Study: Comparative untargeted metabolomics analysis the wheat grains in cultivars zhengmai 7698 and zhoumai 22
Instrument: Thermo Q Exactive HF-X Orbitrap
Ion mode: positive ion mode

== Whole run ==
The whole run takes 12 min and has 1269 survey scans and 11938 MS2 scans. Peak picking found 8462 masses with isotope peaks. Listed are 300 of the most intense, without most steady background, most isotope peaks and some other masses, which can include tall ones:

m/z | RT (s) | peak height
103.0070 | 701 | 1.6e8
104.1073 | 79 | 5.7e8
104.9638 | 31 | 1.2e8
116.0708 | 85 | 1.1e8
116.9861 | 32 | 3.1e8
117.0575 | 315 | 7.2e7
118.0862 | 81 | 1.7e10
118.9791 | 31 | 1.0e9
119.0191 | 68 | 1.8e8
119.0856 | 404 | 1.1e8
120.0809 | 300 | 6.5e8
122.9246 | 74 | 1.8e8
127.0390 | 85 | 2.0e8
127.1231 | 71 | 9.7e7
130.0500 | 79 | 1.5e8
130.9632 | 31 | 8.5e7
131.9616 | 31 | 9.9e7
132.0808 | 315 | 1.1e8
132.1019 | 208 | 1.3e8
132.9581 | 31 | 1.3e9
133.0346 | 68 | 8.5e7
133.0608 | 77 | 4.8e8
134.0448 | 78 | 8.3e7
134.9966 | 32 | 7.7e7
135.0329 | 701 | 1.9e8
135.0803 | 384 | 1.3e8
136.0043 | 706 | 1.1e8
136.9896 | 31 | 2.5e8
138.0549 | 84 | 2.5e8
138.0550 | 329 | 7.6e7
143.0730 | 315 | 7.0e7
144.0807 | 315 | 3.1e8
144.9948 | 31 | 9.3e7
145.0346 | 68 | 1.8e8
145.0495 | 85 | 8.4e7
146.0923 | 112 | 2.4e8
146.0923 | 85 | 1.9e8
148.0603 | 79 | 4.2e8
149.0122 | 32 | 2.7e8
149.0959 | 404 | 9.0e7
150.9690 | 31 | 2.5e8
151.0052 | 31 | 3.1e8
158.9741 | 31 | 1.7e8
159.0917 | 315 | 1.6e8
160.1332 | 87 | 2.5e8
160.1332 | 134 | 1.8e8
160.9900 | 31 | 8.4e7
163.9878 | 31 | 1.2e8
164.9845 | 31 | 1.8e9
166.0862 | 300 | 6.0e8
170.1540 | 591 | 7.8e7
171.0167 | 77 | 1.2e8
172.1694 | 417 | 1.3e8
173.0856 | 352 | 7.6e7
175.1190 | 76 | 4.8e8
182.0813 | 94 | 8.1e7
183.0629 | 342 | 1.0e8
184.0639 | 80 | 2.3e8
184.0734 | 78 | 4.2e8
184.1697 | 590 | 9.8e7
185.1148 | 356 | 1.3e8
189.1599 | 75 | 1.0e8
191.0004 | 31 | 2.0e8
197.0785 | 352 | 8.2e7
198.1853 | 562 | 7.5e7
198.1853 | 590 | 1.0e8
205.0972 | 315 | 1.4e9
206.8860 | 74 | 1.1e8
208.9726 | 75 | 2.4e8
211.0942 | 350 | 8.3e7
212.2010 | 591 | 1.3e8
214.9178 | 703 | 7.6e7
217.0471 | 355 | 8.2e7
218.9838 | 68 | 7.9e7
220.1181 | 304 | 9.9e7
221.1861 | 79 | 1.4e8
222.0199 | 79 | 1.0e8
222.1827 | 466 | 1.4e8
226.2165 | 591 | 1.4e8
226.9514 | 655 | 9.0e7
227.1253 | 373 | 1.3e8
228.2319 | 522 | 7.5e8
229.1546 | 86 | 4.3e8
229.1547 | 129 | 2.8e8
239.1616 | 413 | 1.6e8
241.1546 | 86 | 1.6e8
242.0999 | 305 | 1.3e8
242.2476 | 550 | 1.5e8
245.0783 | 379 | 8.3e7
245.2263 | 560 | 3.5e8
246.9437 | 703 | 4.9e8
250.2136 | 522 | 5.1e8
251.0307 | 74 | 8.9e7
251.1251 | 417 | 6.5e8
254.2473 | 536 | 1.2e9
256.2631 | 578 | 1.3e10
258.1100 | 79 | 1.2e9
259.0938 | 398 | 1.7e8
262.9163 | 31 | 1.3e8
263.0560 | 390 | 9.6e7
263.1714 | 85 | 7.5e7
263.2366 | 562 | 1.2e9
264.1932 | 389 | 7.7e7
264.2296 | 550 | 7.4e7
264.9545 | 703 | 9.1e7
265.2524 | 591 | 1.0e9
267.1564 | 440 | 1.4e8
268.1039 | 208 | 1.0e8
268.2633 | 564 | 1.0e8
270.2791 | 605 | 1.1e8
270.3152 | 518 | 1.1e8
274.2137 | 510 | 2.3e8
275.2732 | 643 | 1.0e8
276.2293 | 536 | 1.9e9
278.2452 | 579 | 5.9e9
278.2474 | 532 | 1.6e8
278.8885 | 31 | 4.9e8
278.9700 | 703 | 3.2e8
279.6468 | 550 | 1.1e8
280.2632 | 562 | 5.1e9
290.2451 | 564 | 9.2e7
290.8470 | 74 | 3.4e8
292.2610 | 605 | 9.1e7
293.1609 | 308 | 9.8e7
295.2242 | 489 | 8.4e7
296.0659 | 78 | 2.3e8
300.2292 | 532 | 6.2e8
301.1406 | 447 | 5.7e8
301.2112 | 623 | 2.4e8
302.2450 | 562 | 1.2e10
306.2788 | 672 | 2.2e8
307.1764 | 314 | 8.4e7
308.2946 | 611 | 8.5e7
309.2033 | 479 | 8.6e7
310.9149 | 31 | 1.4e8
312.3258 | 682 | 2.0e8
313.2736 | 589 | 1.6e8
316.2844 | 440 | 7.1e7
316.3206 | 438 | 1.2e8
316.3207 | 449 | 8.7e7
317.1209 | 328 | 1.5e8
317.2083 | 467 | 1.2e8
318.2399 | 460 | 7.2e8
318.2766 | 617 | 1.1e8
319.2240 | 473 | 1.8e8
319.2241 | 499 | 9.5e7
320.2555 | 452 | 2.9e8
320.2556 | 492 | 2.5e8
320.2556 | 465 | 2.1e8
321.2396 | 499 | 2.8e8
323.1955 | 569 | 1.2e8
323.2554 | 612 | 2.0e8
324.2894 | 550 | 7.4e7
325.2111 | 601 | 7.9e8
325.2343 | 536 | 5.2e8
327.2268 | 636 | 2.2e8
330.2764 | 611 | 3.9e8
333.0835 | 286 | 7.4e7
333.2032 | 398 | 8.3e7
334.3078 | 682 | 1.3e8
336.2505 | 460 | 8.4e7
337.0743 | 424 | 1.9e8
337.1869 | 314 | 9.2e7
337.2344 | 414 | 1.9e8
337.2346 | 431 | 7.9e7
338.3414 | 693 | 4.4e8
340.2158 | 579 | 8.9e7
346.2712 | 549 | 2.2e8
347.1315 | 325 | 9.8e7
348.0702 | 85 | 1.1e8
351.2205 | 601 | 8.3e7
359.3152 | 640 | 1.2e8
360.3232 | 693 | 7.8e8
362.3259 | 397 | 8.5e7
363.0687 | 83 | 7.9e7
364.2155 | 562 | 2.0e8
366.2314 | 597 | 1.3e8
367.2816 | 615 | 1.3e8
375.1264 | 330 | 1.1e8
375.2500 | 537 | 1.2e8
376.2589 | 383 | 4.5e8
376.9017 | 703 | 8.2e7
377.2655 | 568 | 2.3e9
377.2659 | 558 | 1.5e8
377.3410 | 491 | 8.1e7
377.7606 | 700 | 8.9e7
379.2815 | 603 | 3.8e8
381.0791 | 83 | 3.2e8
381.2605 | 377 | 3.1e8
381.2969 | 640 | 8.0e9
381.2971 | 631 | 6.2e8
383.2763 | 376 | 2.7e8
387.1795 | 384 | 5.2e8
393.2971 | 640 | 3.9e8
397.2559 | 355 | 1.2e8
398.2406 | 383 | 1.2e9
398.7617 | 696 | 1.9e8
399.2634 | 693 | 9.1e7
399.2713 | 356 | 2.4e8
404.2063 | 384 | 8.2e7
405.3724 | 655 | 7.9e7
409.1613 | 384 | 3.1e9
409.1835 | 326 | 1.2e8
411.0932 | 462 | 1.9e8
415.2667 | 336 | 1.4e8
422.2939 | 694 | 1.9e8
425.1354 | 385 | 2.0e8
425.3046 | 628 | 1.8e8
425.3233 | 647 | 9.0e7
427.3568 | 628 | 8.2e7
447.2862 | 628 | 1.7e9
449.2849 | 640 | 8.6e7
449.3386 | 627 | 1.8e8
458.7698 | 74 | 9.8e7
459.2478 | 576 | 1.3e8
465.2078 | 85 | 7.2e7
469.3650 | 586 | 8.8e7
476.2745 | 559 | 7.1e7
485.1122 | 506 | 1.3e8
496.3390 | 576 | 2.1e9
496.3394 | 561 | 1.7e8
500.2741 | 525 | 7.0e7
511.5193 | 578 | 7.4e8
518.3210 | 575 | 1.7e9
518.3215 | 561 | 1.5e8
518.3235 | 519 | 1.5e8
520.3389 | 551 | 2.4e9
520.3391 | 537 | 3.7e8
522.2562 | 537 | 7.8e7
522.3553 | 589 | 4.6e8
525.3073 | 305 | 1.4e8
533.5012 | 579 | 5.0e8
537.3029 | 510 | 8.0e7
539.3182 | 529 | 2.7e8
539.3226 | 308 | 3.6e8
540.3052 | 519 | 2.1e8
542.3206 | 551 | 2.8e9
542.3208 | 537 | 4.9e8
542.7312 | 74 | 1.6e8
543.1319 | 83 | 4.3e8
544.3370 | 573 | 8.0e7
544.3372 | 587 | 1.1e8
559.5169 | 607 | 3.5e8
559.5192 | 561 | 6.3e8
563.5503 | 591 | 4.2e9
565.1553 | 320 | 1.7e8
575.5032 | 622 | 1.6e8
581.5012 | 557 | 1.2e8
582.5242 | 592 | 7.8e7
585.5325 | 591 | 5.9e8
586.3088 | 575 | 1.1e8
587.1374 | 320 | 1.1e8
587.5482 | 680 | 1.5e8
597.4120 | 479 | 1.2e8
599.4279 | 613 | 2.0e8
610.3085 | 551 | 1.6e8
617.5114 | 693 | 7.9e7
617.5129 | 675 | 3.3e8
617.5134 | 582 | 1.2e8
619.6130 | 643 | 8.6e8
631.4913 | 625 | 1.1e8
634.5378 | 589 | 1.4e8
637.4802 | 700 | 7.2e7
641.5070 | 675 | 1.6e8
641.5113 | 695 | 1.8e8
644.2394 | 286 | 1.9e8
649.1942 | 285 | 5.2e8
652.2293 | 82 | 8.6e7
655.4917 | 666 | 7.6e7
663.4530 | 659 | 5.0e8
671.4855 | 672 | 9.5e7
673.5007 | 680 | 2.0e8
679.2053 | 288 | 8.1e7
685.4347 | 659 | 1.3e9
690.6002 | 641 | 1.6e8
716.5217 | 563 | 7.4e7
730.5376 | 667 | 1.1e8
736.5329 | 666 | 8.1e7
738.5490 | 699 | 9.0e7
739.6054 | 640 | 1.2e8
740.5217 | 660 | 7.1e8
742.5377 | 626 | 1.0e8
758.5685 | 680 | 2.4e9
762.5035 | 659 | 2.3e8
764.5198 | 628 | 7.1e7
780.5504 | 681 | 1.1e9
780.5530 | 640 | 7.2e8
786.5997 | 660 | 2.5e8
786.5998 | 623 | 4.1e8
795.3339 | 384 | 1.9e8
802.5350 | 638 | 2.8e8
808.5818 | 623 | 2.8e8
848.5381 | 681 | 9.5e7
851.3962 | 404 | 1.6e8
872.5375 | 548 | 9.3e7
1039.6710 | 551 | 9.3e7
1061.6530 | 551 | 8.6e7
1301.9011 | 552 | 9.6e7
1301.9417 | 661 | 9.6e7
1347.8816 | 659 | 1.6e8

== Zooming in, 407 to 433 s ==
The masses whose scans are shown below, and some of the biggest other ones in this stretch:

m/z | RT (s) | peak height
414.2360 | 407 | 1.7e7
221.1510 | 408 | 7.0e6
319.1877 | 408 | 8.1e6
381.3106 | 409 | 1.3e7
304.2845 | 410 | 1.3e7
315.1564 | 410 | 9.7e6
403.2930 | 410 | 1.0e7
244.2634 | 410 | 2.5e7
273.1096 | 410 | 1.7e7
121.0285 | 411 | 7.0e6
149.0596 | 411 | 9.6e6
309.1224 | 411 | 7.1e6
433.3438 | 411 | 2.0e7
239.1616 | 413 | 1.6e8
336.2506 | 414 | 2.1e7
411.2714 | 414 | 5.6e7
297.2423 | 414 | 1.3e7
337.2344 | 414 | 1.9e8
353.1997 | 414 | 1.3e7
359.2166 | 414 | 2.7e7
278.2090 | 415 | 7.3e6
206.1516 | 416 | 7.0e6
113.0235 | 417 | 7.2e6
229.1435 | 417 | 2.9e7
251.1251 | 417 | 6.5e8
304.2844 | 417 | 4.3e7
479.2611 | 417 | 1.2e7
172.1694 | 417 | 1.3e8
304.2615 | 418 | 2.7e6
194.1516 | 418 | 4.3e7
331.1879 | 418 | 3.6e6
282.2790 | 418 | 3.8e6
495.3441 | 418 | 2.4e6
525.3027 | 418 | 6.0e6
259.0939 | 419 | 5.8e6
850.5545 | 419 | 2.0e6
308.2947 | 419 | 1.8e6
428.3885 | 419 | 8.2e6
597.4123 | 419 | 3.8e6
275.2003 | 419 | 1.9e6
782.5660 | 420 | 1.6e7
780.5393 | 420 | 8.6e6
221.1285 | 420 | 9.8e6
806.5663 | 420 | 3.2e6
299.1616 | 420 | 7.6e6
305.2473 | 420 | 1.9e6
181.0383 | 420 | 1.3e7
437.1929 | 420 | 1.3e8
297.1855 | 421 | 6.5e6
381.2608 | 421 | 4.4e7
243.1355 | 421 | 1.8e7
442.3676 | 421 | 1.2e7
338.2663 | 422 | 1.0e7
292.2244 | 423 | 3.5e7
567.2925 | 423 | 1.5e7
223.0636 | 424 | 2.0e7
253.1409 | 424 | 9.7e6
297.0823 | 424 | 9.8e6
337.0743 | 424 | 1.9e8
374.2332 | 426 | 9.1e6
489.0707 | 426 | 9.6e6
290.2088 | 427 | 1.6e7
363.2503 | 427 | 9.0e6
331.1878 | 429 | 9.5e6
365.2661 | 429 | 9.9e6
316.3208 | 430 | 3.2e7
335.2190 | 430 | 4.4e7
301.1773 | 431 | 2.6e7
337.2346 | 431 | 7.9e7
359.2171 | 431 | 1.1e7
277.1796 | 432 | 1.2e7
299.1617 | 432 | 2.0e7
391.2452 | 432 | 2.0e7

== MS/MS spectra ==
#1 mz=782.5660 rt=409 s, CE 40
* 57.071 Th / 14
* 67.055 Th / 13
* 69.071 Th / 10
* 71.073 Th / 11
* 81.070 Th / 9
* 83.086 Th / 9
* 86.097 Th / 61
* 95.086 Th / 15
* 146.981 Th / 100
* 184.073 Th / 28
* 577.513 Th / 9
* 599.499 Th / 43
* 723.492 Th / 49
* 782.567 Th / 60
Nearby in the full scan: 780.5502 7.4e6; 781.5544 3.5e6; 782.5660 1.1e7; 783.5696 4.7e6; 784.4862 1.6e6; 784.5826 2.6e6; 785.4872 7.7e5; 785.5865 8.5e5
Fragment formulas: 723.492 C39H73NaO8P+, 146.981 C2H5NaO4P+, 95.086 C7H11+, 86.097 C5H12N+. Ion formula probably C42H82NNaO8P+.

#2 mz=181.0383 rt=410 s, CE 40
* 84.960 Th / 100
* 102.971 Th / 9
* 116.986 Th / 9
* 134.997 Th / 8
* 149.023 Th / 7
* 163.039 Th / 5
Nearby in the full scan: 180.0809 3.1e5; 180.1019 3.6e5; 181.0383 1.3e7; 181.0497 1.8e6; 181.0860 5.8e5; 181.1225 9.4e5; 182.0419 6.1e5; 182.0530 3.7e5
Reads as inorganic or metal-containing ion.

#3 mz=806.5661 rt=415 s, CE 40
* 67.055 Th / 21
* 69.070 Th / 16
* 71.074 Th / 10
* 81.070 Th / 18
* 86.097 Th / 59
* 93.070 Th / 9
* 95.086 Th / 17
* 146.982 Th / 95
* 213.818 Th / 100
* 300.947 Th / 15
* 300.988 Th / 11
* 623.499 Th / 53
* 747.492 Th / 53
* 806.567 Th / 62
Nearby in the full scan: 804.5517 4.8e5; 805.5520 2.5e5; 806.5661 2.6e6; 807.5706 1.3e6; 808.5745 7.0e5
Ion formula probably C44H82NNaO8P+. Class: Glycerophospholipids.

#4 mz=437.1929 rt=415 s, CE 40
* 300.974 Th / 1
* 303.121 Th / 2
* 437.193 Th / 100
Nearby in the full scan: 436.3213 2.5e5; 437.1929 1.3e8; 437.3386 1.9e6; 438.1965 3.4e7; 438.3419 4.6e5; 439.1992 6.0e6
Ion formula C24H30NaO6+; adduct and structure open. This scan alone may not settle the call.
Ranked candidates for C24H30O6 [M+Na]+: 0.24 Eplerenone, COC(=O)C1CC2=CC(=O)CCC2(C)C23OC2CC2(C)C(CCC24CCC(=O)O4)C13; 0.03 CCc1ccc(C2OC3COC(c4ccc(CC)cc4)OC3C(C(O)CO)O2)cc1; 0.03 Dimethyldibenzylidene sorbitol, Cc1ccc(C2OC3COC(c4ccc(C)c(C)c4)OC3C(C(O)CO)O2)cc1C; 0.70 none of these

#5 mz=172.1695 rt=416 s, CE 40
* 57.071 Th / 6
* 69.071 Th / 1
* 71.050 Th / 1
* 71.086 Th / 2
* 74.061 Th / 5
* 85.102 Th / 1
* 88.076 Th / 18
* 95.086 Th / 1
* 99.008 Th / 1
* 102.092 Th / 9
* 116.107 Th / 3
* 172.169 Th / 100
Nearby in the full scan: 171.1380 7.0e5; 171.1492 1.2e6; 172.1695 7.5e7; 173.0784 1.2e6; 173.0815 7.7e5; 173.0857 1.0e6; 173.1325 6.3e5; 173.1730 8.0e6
Likely Decanamide, CCCCCCCCCC(N)=O (C10H21NO, [M+H]+).
Ranked candidates for C10H21NO [M+H]+: 0.74 Decanamide, CCCCCCCCCC(N)=O; 0.26 none of these

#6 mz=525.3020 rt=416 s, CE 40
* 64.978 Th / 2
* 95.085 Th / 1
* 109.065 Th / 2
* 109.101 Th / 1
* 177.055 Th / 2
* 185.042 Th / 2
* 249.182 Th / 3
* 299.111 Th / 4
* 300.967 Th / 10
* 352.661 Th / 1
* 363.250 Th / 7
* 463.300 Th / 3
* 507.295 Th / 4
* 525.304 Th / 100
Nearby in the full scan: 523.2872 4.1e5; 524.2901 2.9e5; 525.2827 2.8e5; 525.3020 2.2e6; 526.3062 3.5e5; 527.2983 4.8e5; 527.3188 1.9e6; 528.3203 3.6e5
Ion C26H46NaO9+, likely [M+Na]+ of C26H46O9; structure open.

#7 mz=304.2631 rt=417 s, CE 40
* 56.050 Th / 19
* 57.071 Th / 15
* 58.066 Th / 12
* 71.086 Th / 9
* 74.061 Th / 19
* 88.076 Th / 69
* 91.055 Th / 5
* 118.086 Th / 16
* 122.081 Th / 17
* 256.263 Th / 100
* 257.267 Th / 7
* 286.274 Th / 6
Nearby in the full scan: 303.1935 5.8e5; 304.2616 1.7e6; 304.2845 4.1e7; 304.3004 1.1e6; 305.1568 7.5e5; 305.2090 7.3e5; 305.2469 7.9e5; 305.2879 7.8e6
Ion formula probably C20H34NO+. This spectrum alone may not be enough to confirm it. The spectrum may be mixed.
Ranked candidates for C20H33NO [M+H]+: 0.12 CCCCCCCC(=O)Nc1c(C(C)C)cccc1C(C)C (in silico); 0.88 none of these

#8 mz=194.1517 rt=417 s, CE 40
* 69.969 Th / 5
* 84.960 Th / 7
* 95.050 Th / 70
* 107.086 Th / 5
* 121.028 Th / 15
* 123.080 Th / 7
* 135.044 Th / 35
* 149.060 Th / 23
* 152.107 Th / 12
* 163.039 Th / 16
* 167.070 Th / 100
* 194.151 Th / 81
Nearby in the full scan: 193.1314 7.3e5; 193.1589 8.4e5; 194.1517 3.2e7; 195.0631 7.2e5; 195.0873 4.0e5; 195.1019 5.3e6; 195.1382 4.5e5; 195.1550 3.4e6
Appears at about the same time as scan 5, and the two masses fit one molecule, C10H21NO, as [M+H]+ there and [M+Na]+ here. The ion is then C10H21NNaO+.

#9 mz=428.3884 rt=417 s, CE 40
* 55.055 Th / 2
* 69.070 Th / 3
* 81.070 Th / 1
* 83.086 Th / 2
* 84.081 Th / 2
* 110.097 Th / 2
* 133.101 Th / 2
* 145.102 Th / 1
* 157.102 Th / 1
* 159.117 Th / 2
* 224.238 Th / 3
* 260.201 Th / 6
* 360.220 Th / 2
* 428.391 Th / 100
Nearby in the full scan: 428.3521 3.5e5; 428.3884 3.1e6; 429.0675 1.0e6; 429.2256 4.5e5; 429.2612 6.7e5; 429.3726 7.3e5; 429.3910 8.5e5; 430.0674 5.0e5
Ion formula C29H50NO+; adduct and structure open.

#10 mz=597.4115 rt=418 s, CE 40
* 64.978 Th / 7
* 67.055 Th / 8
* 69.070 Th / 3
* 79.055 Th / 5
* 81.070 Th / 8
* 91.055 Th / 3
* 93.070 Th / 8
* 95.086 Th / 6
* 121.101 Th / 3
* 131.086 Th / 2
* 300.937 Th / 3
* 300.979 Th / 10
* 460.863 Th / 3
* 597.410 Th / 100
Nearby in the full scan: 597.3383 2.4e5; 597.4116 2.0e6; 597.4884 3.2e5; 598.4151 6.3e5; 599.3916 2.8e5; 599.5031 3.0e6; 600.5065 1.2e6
Small ions: 95.086 C7H11+, 93.070 C7H9+, 81.070 C6H9+, 79.055 C6H7+, 67.055 C5H7+.

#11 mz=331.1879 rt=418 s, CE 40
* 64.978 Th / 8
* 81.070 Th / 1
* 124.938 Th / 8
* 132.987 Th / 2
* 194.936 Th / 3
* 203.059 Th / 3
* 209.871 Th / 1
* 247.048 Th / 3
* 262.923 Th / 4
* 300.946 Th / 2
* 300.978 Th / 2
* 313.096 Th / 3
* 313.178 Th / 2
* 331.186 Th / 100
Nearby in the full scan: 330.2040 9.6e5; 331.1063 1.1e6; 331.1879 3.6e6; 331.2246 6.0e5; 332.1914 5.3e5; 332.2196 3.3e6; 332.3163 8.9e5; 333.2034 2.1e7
Precursor loses H2O to 313.178. Small ions: 81.070 C6H9+.

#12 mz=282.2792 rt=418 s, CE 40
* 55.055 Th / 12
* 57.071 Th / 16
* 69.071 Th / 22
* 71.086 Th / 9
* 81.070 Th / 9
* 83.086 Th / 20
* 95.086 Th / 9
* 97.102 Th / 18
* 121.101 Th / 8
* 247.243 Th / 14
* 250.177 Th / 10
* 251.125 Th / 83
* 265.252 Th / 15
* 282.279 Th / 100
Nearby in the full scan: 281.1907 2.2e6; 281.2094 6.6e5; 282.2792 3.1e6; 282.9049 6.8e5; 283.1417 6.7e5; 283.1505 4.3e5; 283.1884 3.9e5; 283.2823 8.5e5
Fragment formulas: 265.252 C18H33O+, 247.243 C18H31+, 97.102 C7H13+, 83.086 C6H11+, 69.071 C5H9+, 57.071 C4H9+. Ion formula C18H36NO+; adduct and structure open.

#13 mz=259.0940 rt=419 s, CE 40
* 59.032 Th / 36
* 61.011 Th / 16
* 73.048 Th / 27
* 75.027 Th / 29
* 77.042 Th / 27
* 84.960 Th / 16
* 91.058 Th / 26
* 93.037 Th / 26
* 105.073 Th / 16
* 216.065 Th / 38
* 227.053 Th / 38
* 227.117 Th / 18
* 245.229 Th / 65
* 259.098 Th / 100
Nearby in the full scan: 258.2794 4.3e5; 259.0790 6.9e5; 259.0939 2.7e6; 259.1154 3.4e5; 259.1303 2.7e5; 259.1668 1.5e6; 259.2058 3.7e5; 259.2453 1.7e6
Unknown. The spectrum may be mixed.

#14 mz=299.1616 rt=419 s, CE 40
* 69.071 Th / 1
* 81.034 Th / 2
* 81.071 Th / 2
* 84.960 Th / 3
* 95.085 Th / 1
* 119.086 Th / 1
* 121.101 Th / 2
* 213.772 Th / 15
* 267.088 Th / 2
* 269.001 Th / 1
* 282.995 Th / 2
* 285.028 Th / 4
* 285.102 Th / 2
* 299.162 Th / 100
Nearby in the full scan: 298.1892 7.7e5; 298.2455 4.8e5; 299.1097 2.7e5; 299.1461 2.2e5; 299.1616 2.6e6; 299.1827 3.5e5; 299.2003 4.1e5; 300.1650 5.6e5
Ion formula C17H24NaO3+; adduct and structure open. Another ion of the same compound would help confirm this.

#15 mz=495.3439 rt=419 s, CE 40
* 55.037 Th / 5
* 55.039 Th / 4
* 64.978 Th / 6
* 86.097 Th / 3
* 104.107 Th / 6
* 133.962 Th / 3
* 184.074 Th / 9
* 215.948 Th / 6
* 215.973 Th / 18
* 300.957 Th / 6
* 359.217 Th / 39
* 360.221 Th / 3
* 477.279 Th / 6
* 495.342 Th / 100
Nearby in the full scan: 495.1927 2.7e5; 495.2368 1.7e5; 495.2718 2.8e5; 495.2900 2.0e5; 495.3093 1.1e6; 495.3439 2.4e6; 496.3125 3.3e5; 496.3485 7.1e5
Small ions: 104.107 C5H14NO+, 86.097 C5H12N+.

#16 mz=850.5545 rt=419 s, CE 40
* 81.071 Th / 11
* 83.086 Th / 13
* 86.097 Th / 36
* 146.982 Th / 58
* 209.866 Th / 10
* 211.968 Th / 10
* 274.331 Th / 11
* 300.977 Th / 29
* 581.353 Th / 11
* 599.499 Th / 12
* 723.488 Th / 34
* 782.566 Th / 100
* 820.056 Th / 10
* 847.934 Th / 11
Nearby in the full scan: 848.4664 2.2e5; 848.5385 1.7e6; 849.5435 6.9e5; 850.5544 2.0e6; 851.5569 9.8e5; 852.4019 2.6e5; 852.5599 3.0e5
Small ions: 86.097 C5H12N+, 83.086 C6H11+, 81.071 C6H9+.

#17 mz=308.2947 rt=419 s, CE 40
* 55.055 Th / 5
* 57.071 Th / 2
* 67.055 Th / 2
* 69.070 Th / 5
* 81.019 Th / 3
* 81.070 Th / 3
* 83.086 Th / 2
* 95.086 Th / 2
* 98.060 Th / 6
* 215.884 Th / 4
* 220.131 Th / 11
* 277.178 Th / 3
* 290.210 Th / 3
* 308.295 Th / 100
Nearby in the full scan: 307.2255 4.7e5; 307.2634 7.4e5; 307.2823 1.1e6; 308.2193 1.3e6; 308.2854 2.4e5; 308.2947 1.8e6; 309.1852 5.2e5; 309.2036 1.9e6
Assigned product ions: 98.060 C5H8NO+, 69.070 C5H9+, 55.055 C4H7+. Ion formula probably C20H38NO+. The spectrum may be mixed.

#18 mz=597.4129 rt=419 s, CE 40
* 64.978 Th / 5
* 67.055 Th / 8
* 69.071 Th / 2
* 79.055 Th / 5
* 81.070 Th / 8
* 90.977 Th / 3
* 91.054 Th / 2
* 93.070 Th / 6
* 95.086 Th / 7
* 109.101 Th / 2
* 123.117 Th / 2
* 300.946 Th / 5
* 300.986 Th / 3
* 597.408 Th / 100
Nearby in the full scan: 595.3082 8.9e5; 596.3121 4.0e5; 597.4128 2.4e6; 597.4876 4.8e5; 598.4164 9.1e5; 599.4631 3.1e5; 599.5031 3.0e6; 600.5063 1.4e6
Small ions: 95.086 C7H11+, 93.070 C7H9+, 81.070 C6H9+, 79.055 C6H7+, 67.055 C5H7+.

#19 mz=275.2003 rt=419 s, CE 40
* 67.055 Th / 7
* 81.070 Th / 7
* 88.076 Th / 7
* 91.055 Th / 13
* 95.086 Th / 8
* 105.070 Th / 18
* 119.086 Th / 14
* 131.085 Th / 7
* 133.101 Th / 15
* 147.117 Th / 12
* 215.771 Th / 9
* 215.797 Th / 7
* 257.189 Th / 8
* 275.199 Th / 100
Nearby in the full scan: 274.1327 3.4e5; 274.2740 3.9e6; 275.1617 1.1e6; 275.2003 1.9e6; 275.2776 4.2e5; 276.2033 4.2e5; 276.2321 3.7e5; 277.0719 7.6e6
Precursor loses H2O to 257.189. Small ions: 147.117 C11H15+, 133.101 C10H13+, 119.086 C9H11+, 105.070 C8H9+, 91.055 C7H7+. The spectrum may be mixed.

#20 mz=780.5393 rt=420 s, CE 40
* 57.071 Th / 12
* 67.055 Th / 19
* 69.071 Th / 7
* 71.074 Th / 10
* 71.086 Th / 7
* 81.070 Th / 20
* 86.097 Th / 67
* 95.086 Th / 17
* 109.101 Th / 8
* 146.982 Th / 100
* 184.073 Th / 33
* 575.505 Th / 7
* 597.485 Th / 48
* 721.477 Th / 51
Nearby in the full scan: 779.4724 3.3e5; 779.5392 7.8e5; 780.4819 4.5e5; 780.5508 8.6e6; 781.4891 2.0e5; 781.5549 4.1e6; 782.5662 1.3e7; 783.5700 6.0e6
Small ions: 95.086 C7H11+, 86.097 C5H12N+, 81.070 C6H9+, 67.055 C5H7+, 57.071 C4H9+.

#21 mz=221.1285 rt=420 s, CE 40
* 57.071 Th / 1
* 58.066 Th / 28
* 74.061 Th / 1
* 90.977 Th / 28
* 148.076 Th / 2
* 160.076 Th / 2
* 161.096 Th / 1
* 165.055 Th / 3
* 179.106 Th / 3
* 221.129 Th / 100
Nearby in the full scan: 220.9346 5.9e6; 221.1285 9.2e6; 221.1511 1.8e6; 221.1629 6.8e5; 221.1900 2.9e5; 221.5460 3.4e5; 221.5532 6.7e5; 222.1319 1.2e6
[M+H]+ of C12H16N2O2; best candidate, uncertain: O=c1cccc2n1CC1CC2CN(CO)C1. The spectrum may be mixed.
Ranked candidates for C12H16N2O2 [M+H]+: 0.51 O=c1cccc2n1CC1CC2CN(CO)C1; 0.06 CN1CC2CC(C1)C(O)n1c2cccc1=O; 0.43 none of these

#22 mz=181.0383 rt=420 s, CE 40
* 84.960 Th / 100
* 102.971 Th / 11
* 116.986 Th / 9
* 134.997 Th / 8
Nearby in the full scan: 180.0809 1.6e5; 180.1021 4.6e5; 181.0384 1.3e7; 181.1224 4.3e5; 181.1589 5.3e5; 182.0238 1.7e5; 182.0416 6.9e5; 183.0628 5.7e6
Reads as inorganic or metal-containing ion.

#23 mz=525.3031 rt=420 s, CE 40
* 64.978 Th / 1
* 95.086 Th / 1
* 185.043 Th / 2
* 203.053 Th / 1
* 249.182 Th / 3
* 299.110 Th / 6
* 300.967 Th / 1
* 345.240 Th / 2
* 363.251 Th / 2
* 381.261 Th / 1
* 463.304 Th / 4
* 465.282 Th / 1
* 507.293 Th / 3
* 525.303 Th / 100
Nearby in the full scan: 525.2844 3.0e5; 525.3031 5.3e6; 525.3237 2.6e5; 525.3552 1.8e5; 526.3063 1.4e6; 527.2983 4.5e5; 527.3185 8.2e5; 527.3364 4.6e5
Assigned ions: 463.304 C25H44NaO6+, 299.110 C12H20NaO7+. Ion C26H46NaO9+, likely [M+Na]+ of C26H46O9; structure open.

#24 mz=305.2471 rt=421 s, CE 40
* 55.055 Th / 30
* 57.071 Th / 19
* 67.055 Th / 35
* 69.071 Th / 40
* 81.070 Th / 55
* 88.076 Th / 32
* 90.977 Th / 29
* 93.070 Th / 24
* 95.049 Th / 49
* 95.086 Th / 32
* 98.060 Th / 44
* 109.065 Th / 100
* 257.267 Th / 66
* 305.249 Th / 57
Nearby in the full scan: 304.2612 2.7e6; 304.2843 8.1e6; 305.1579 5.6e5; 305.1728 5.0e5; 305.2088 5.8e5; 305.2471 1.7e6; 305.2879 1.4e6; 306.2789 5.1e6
Ion formula C20H33O2+; adduct and structure open.

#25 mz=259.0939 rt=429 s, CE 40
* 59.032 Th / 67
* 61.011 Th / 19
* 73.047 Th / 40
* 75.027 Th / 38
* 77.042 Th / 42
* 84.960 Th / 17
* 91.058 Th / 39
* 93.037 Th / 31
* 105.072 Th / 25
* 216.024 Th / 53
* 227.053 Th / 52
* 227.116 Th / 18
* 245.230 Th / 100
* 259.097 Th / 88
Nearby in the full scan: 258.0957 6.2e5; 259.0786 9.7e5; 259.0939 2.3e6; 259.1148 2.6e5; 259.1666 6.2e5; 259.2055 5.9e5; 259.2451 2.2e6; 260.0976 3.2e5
Unassigned. The spectrum may be mixed.

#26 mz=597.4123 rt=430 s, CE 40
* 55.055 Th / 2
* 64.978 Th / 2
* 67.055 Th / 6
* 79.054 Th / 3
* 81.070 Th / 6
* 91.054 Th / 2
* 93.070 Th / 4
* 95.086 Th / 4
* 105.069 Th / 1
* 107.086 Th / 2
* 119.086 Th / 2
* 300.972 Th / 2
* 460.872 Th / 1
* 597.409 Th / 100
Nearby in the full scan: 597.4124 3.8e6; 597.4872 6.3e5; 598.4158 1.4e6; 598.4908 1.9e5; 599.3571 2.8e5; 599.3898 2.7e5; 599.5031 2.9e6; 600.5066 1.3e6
Formula candidates: C37H57O6+ 0.14; C32H57N2O8+ 0.11; C35H58NaO6+ 0.09. Small ions: 95.086 C7H11+, 93.070 C7H9+, 81.070 C6H9+, 79.054 C6H7+, 67.055 C5H7+.

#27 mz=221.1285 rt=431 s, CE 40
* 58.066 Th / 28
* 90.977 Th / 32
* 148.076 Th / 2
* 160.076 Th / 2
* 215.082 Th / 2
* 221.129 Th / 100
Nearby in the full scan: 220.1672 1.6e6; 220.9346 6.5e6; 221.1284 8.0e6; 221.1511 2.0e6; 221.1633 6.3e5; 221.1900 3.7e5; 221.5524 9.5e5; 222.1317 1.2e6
Ion formula C12H17N2O2+; adduct and structure open. The spectrum may be mixed.

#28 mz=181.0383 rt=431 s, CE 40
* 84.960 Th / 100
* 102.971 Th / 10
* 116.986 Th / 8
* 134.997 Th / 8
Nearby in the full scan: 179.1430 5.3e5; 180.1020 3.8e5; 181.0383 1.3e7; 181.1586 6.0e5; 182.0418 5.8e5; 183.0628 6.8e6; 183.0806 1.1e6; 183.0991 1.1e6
Reads as inorganic or metal-containing ion.

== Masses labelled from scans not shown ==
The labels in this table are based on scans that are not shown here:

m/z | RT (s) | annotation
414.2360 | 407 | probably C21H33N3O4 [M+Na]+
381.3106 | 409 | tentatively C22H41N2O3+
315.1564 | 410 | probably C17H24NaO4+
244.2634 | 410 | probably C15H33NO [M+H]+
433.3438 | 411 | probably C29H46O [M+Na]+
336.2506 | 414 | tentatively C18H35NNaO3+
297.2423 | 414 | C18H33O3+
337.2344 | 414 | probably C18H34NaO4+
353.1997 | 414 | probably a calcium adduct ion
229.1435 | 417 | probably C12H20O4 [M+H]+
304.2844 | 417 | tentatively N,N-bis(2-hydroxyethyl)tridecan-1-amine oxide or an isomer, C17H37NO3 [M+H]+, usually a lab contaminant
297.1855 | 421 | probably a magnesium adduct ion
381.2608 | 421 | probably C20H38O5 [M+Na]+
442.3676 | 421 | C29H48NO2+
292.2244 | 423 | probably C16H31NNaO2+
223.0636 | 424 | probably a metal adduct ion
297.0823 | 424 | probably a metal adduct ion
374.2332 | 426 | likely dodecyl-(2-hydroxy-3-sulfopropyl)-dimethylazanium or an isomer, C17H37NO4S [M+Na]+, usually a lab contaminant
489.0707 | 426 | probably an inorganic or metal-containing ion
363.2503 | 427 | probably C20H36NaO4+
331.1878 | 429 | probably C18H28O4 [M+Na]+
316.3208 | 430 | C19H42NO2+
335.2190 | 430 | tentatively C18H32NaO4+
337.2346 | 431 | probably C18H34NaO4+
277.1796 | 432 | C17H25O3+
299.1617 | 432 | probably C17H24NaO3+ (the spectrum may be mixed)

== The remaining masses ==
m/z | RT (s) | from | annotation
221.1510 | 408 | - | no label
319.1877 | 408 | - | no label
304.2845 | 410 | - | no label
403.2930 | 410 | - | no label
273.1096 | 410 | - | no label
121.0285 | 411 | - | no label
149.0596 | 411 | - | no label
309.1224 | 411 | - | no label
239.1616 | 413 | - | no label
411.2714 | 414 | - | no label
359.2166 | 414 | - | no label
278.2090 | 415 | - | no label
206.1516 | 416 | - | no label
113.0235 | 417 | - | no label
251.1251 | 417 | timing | probably [M+Na]+ of the molecule that gives 229.1435 (C12H20O4)
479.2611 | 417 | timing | probably [2M+Na]+ of the molecule that gives 229.1435 (C12H20O4)
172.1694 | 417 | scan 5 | likely Decanamide, C10H21NO [M+H]+
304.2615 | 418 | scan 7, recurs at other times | tentatively C20H34NO+ (the spectrum may be mixed) (perhaps background, or a peak's tail)
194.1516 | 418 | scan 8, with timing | probably [M+Na]+ of the molecule that gives 172.1694 (likely Decanamide)
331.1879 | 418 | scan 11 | no label
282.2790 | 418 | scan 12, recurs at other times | C18H36NO+ (perhaps background, or a peak's tail)
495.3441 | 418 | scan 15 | no label
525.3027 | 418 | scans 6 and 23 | probably C26H46O9 [M+Na]+
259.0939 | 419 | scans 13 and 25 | no label
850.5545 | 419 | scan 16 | no label
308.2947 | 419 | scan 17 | tentatively C20H38NO+ (the spectrum may be mixed)
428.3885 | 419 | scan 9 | C29H50NO+
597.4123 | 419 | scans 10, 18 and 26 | no label
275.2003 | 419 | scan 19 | no label
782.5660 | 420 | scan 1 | tentatively C42H82NNaO8P+
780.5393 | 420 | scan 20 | no label
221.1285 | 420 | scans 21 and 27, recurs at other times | tentatively O=c1cccc2n1CC1CC2CN(CO)C1, C12H16N2O2 [M+H]+ (the spectrum may be mixed) (perhaps background, or a peak's tail)
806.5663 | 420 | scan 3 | tentatively C44H82NNaO8P+
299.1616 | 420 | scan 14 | probably C17H24NaO3+
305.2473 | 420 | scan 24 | C20H33O2+
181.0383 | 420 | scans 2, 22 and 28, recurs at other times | probably an inorganic or metal-containing ion (perhaps background, or a peak's tail)
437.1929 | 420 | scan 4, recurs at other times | probably C24H30NaO6+ (perhaps background, or a peak's tail)
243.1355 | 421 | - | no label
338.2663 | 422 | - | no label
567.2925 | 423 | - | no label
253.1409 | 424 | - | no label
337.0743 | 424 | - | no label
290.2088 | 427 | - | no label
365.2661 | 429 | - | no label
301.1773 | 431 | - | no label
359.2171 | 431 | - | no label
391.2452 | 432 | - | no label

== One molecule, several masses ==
- At 417 s, 3 masses probably come from one molecule, C12H20O4: 229.1435 [M+H]+, 251.1251 [M+Na]+ and 479.2611 [2M+Na]+.
- At 417 s, 2 masses probably come from one molecule, likely Decanamide (C10H21NO): 172.1694 [M+H]+ and 194.1516 [M+Na]+.